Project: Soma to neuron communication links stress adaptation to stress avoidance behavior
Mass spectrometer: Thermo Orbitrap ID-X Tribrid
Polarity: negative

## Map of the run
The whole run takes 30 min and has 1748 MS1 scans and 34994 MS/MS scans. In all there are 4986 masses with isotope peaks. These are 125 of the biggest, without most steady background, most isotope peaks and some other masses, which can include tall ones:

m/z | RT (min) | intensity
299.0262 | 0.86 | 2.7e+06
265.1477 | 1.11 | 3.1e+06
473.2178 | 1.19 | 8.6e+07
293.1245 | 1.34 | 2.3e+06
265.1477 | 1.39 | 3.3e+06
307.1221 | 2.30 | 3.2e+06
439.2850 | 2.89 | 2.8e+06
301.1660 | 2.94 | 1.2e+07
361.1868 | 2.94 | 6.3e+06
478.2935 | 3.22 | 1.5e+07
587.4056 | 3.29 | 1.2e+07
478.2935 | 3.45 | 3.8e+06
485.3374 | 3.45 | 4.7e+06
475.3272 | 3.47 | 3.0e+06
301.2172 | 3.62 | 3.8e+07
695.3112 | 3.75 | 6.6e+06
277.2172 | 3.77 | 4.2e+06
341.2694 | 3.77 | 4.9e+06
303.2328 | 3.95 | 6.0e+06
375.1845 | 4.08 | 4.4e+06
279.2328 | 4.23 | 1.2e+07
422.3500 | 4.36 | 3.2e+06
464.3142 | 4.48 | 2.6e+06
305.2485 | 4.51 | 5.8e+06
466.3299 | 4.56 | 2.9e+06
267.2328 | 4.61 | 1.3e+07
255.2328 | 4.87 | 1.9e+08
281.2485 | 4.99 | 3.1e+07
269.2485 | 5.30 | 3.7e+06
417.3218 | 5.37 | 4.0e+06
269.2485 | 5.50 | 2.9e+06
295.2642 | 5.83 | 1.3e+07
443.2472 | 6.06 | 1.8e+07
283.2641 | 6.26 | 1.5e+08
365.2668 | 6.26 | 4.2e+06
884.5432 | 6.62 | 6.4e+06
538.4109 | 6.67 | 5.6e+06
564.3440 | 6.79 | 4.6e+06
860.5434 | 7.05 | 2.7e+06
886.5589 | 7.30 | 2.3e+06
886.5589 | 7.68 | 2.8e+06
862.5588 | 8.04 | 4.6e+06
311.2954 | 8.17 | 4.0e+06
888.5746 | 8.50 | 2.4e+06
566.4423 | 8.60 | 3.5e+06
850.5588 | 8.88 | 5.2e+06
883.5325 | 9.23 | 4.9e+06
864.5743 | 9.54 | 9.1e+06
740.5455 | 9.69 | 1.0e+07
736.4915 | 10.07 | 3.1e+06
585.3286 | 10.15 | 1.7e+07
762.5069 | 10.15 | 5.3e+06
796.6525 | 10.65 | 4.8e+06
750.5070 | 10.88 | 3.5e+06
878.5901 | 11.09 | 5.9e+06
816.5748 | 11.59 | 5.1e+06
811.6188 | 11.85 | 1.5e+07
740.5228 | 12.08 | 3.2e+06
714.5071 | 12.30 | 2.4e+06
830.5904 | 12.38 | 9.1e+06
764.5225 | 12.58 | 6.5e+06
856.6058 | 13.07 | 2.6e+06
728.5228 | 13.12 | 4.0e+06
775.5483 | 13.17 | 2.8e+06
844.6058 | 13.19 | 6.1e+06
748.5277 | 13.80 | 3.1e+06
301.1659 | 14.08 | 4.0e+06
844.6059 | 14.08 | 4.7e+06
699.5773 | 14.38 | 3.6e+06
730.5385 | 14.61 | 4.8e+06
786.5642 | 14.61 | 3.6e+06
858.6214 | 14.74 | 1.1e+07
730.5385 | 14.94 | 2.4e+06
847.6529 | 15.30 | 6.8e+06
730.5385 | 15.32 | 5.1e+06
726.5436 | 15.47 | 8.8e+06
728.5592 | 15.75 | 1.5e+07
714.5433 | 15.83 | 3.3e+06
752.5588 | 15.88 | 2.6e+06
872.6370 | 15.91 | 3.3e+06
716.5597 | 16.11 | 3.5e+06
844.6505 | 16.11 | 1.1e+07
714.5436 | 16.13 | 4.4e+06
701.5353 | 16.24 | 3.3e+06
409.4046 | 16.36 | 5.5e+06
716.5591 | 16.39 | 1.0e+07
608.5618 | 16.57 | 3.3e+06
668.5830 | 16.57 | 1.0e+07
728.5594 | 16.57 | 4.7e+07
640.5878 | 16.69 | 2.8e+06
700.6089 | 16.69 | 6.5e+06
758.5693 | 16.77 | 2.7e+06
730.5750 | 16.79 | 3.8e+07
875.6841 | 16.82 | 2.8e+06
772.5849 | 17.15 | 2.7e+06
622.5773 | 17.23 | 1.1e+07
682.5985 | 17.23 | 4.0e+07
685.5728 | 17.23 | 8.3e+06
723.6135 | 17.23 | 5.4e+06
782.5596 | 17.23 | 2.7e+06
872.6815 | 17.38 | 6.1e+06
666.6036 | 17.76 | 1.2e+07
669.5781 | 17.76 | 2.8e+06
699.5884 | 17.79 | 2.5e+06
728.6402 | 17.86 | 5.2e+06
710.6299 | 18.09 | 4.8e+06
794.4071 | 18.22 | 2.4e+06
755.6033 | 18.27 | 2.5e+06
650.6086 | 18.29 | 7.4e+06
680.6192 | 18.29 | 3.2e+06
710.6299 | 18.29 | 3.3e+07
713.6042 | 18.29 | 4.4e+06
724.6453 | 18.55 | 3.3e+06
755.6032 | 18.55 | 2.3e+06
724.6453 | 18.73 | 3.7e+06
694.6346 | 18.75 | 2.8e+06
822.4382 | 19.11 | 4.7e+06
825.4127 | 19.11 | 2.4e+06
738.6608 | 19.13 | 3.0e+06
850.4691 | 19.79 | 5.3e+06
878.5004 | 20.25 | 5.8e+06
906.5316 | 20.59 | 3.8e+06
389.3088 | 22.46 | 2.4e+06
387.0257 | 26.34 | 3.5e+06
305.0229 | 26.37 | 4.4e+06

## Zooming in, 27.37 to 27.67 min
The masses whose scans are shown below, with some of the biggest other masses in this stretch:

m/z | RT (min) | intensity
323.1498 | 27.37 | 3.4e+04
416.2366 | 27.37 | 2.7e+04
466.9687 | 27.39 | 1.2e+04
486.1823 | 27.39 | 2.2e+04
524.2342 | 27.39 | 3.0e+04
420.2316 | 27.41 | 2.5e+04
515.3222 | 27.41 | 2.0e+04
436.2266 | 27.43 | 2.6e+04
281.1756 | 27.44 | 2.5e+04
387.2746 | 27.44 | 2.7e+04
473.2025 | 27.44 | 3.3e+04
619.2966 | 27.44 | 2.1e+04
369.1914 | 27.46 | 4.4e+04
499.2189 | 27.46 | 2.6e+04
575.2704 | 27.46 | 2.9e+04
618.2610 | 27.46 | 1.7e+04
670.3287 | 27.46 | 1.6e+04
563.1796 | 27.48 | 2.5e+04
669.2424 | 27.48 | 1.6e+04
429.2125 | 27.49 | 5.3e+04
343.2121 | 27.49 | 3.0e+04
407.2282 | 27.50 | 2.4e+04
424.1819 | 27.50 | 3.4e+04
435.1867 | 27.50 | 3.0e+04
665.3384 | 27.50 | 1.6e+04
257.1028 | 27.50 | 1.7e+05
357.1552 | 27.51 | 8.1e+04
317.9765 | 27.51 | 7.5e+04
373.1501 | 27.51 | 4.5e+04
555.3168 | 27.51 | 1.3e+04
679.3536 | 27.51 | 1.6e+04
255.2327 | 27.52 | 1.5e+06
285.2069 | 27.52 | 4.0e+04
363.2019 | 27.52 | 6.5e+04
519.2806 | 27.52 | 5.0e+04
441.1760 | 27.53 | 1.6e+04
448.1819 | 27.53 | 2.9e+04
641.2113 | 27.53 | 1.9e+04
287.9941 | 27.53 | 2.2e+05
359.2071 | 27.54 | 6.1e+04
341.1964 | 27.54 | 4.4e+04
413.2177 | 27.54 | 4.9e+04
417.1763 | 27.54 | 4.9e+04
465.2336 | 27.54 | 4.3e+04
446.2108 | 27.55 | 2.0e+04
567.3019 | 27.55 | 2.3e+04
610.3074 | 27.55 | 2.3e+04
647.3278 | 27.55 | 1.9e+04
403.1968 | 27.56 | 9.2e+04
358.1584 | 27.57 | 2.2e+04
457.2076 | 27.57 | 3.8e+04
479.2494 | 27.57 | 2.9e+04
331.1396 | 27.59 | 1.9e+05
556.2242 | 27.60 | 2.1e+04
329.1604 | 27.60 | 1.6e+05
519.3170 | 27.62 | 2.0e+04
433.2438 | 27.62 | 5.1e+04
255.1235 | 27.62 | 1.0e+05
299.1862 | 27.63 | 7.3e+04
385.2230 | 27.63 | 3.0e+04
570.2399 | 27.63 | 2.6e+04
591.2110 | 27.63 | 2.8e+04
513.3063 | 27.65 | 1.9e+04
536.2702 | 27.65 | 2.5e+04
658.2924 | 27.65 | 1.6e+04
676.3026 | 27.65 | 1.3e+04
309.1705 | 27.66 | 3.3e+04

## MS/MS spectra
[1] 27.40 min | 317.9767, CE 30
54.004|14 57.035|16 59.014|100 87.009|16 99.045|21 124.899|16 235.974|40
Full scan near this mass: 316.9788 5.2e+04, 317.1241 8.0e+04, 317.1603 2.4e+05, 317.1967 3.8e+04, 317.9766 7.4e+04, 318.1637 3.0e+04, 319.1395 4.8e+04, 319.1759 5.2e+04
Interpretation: No formula scored well. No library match. The spectrum may be mixed.

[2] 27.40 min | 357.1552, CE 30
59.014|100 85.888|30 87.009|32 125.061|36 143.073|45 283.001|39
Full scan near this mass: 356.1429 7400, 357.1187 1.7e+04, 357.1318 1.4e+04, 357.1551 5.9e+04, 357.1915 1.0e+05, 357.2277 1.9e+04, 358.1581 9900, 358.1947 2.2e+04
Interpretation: Composition C17H25O8-; not identified further. (p = 0.96).
Fragment ions: 125.061: C7H9O2-; 87.009: C3H3O3-; 59.014: C2H3O2-

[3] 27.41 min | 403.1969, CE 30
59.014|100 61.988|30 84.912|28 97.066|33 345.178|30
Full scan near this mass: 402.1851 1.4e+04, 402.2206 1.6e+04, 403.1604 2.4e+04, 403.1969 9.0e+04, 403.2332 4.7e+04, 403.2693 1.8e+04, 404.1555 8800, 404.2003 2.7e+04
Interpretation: Tentative composition C19H31O9-. (p = 0.64) The spectrum may be mixed.
Fragment ions: 97.066: C6H9O-; 59.014: C2H3O2-

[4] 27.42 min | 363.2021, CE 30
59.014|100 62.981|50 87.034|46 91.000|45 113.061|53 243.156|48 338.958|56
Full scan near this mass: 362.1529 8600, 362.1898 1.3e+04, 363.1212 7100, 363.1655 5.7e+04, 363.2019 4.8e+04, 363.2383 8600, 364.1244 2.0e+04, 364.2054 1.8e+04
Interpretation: Tentative composition C17H31O8-. A better scan would help confirm this. Some main peaks are unassigned, so the spectrum may be mixed. The spectrum may be mixed.

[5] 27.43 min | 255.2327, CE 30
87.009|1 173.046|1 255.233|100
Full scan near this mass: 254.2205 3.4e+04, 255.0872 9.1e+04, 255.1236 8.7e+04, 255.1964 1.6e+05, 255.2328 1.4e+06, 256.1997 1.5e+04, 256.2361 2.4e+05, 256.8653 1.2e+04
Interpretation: Tentative composition C16H31O2-. A better scan would help confirm this.

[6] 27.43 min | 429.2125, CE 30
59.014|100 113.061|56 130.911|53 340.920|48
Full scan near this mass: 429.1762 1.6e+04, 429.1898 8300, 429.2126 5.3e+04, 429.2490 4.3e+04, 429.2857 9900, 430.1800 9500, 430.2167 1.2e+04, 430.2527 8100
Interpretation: Tentative composition C21H33O9-. (p = 0.85) The spectrum may be mixed.
Fragment ions: 113.061: C6H9O2-; 59.014: C2H3O2-

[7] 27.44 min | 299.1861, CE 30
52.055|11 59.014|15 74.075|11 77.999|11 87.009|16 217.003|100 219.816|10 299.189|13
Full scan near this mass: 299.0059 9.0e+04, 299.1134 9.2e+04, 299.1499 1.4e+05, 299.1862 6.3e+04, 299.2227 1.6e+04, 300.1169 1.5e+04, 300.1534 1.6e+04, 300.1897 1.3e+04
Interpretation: Tentative composition C16H27O5-. Another ion of the same compound would help confirm this. Some main peaks are unassigned, so the spectrum may be mixed. The spectrum may be mixed.

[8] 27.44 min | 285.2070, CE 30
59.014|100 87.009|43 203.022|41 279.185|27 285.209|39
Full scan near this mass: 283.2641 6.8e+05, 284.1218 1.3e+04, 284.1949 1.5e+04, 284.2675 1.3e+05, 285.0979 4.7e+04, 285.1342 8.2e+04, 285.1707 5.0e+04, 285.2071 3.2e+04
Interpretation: Composition C16H29O4-; not identified further. (p = 0.96).
Fragment ions: 285.209: C16H29O4- precursor; 87.009: C3H3O3-; 59.014: C2H3O2-

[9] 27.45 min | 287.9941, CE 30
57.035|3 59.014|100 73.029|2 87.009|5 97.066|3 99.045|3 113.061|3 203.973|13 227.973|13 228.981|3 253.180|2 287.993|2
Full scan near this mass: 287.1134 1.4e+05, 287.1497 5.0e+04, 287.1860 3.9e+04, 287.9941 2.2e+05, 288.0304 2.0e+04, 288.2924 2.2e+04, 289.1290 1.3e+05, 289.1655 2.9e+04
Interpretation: Precursor loses C2H4O2 to 227.973. Formula candidates: C8H8N3O5P2- 0.41; C6H11NO8PS- 0.15. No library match.

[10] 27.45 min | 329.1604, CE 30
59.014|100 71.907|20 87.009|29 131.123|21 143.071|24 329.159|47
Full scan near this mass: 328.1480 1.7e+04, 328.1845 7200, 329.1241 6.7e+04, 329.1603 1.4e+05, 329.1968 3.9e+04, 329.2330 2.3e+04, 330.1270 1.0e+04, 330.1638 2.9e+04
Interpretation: Tentative composition C16H25O7-. (p = 0.72).
Fragment ions: 329.159: C16H25O7- precursor; 143.071: C7H11O3-; 87.009: C3H3O3-; 59.014: C2H3O2-

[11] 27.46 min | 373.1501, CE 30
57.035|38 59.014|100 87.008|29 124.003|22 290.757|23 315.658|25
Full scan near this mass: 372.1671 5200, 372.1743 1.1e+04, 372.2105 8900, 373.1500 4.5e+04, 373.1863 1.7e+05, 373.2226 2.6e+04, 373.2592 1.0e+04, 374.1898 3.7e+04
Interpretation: Composition C17H25O9-; not identified further. (p = 0.91).
Fragment ions: 87.008: C3H3O3-; 59.014: C2H3O2-; 57.035: C3H5O-

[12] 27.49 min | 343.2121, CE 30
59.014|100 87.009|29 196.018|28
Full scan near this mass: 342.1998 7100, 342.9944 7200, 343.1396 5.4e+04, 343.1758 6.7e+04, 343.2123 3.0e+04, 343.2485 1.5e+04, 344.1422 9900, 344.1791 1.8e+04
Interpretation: Composition C18H31O6-; not identified further. (p = 0.98).
Fragment ions: 87.009: C3H3O3-; 59.014: C2H3O2-

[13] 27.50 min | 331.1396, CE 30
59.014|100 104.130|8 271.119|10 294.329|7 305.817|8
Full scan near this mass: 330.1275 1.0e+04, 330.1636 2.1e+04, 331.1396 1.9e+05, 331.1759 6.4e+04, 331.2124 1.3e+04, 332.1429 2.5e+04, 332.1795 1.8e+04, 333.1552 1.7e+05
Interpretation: Composition C15H23O8-; not identified further. (p = 0.94).
Fragment ions: 271.119: C13H19O6-; 59.014: C2H3O2-

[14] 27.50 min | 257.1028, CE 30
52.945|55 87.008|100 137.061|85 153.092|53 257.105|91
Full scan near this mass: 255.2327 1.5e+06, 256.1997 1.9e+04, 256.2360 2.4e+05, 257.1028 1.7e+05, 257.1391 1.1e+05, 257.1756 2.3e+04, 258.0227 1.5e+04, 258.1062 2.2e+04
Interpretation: Composition C12H17O6-; not identified further. (p = 0.94).
Fragment ions: 257.105: C12H17O6- precursor; 153.092: C9H13O2-; 137.061: C8H9O2-; 87.008: C3H3O3-

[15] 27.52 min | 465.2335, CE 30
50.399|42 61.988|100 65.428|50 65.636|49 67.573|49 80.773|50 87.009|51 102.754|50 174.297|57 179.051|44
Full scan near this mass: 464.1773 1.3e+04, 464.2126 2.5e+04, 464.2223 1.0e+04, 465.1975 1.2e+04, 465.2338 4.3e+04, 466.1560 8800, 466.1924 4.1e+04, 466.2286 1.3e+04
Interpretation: Tentative composition C21H37O11-. Another ion of the same compound would help confirm this. Some main peaks are unassigned, so the spectrum may be mixed.

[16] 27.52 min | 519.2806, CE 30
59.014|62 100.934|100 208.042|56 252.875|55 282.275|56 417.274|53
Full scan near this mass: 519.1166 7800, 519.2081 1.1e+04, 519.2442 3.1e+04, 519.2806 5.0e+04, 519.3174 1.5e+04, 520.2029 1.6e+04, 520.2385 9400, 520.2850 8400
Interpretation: Tentative composition C25H43O11-. Another ion of the same compound would help confirm this. Some main peaks are unassigned, so the spectrum may be mixed. The spectrum may be mixed.

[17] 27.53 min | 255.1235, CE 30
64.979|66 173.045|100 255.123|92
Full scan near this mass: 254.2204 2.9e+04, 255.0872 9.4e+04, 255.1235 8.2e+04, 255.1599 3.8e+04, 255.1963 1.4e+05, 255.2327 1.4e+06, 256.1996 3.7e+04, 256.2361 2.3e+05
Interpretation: Composition C13H19O5-; not identified further. A better scan would help confirm this. (p = 0.91) The spectrum may be mixed.
Fragment ions: 255.123: C13H19O5- precursor; 173.045: C7H9O5-

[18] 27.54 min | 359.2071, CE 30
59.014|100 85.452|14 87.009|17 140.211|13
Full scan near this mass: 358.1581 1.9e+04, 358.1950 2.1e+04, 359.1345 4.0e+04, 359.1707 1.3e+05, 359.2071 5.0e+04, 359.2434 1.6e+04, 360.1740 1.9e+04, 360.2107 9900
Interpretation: Tentative composition C18H31O7-. (p = 0.90) The spectrum may be mixed.
Fragment ions: 87.009: C3H3O3-; 59.014: C2H3O2-

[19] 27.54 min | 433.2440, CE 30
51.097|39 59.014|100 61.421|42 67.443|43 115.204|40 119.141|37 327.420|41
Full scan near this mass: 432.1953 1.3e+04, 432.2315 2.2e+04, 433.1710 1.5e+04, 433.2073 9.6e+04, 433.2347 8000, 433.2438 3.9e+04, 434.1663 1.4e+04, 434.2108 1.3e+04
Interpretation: Tentative composition C21H37O9-. Another ion of the same compound would help confirm this. Some main peaks are unassigned, so the spectrum may be mixed. The spectrum may be mixed.

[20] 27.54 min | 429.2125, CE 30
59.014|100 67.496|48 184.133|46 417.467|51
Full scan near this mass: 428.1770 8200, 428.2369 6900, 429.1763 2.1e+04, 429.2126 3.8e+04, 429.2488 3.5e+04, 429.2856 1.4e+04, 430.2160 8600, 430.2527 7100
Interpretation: Tentative composition C21H33O9-. Some main peaks are unassigned, so the spectrum may be mixed. The spectrum may be mixed.

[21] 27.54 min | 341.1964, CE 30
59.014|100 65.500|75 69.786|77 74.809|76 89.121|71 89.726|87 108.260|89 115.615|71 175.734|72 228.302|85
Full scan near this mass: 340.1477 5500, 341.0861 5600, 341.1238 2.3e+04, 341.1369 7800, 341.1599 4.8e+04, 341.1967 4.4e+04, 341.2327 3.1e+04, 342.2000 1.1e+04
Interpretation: Tentative composition C18H29O6-. A better scan would help confirm this. Some main peaks are unassigned, so the spectrum may be mixed. The spectrum may be mixed.

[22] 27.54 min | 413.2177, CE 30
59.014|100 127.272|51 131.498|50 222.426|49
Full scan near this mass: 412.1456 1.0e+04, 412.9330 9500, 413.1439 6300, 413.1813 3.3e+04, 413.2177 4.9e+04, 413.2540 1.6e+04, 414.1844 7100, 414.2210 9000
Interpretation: Tentative composition C21H33O8-. A better scan would help confirm this. Some main peaks are unassigned, so the spectrum may be mixed. The spectrum may be mixed.

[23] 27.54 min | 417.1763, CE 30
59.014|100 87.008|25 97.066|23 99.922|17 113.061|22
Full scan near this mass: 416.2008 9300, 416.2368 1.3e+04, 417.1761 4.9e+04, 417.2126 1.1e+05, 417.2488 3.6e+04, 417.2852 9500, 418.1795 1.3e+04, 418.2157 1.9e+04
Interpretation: Tentative composition C19H29O10-. (p = 0.53) The spectrum may be mixed.
Fragment ions: 113.061: C6H9O2-; 97.066: C6H9O-; 87.008: C3H3O3-; 59.014: C2H3O2-

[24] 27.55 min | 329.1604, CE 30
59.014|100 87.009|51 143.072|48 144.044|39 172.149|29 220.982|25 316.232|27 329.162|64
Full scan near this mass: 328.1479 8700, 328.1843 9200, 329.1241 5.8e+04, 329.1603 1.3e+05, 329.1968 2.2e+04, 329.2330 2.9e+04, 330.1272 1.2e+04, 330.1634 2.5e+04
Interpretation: Composition C16H25O7-; not identified further. A better scan would help confirm this. (p = 0.94).
Fragment ions: 329.162: C16H25O7- precursor; 143.072: C7H11O3-; 87.009: C3H3O3-; 59.014: C2H3O2-

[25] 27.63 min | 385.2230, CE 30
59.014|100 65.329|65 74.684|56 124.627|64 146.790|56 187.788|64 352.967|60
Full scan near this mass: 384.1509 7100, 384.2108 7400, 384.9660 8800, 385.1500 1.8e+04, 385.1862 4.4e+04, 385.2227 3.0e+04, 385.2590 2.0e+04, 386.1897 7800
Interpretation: Composition C20H33O7-; not identified further. Another ion of the same compound would help confirm this. Some main peaks are unassigned, so the spectrum may be mixed. The spectrum may be mixed.

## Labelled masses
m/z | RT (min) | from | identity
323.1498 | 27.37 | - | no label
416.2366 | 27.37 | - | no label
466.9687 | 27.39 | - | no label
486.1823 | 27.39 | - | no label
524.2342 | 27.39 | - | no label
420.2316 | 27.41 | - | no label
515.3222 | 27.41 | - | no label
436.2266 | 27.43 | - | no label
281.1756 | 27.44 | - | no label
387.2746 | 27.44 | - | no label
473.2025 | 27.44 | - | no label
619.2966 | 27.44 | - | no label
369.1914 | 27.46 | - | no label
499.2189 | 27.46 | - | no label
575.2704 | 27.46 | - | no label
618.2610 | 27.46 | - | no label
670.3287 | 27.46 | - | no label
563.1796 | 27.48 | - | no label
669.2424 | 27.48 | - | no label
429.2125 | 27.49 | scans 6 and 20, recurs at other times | tentatively C21H33O9- (the spectrum may be mixed) (perhaps background, or a peak's tail)
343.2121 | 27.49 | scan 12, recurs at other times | C18H31O6- (perhaps background, or a peak's tail)
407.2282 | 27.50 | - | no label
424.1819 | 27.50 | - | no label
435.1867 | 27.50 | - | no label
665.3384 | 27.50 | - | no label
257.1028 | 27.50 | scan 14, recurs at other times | C12H17O6- (perhaps background, or a peak's tail)
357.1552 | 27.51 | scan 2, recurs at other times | C17H25O8- (perhaps background, or a peak's tail)
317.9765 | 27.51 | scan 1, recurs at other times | no label (perhaps background, or a peak's tail)
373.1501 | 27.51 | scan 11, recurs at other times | C17H25O9- (perhaps background, or a peak's tail)
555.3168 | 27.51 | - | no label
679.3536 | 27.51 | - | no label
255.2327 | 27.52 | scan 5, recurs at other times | tentatively C16H31O2- (perhaps background, or a peak's tail)
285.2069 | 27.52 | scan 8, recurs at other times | C16H29O4- (perhaps background, or a peak's tail)
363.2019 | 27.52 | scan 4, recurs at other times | tentatively C17H31O8- (the spectrum may be mixed) (perhaps background, or a peak's tail)
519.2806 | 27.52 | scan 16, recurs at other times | tentatively C25H43O11- (the spectrum may be mixed) (perhaps background, or a peak's tail)
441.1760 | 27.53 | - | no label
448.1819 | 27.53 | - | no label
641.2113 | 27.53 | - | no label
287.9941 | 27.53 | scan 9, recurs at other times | no label (perhaps background, or a peak's tail)
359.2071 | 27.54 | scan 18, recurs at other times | tentatively C18H31O7- (the spectrum may be mixed) (perhaps background, or a peak's tail)
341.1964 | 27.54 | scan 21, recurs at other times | tentatively C18H29O6- (the spectrum may be mixed) (perhaps background, or a peak's tail)
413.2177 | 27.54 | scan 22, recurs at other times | tentatively C21H33O8- (the spectrum may be mixed) (perhaps background, or a peak's tail)
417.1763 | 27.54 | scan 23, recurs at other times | tentatively C19H29O10- (the spectrum may be mixed) (perhaps background, or a peak's tail)
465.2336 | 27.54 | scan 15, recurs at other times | tentatively C21H37O11- (the spectrum may be mixed) (perhaps background, or a peak's tail)
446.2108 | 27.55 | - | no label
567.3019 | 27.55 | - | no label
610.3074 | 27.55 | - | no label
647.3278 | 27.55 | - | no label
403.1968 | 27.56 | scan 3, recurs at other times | tentatively C19H31O9- (the spectrum may be mixed) (perhaps background, or a peak's tail)
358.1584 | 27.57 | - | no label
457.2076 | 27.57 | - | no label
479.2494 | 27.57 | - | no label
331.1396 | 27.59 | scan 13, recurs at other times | C15H23O8- (perhaps background, or a peak's tail)
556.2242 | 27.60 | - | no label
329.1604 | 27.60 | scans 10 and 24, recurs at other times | tentatively C16H25O7- (perhaps background, or a peak's tail)
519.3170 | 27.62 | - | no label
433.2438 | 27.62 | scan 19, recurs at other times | tentatively C21H37O9- (the spectrum may be mixed) (perhaps background, or a peak's tail)
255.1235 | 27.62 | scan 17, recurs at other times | probably C13H19O5- (the spectrum may be mixed) (perhaps background, or a peak's tail)
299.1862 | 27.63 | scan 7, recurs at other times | tentatively C16H27O5- (the spectrum may be mixed) (perhaps background, or a peak's tail)
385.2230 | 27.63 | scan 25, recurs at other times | probably C20H33O7- (the spectrum may be mixed) (perhaps background, or a peak's tail)
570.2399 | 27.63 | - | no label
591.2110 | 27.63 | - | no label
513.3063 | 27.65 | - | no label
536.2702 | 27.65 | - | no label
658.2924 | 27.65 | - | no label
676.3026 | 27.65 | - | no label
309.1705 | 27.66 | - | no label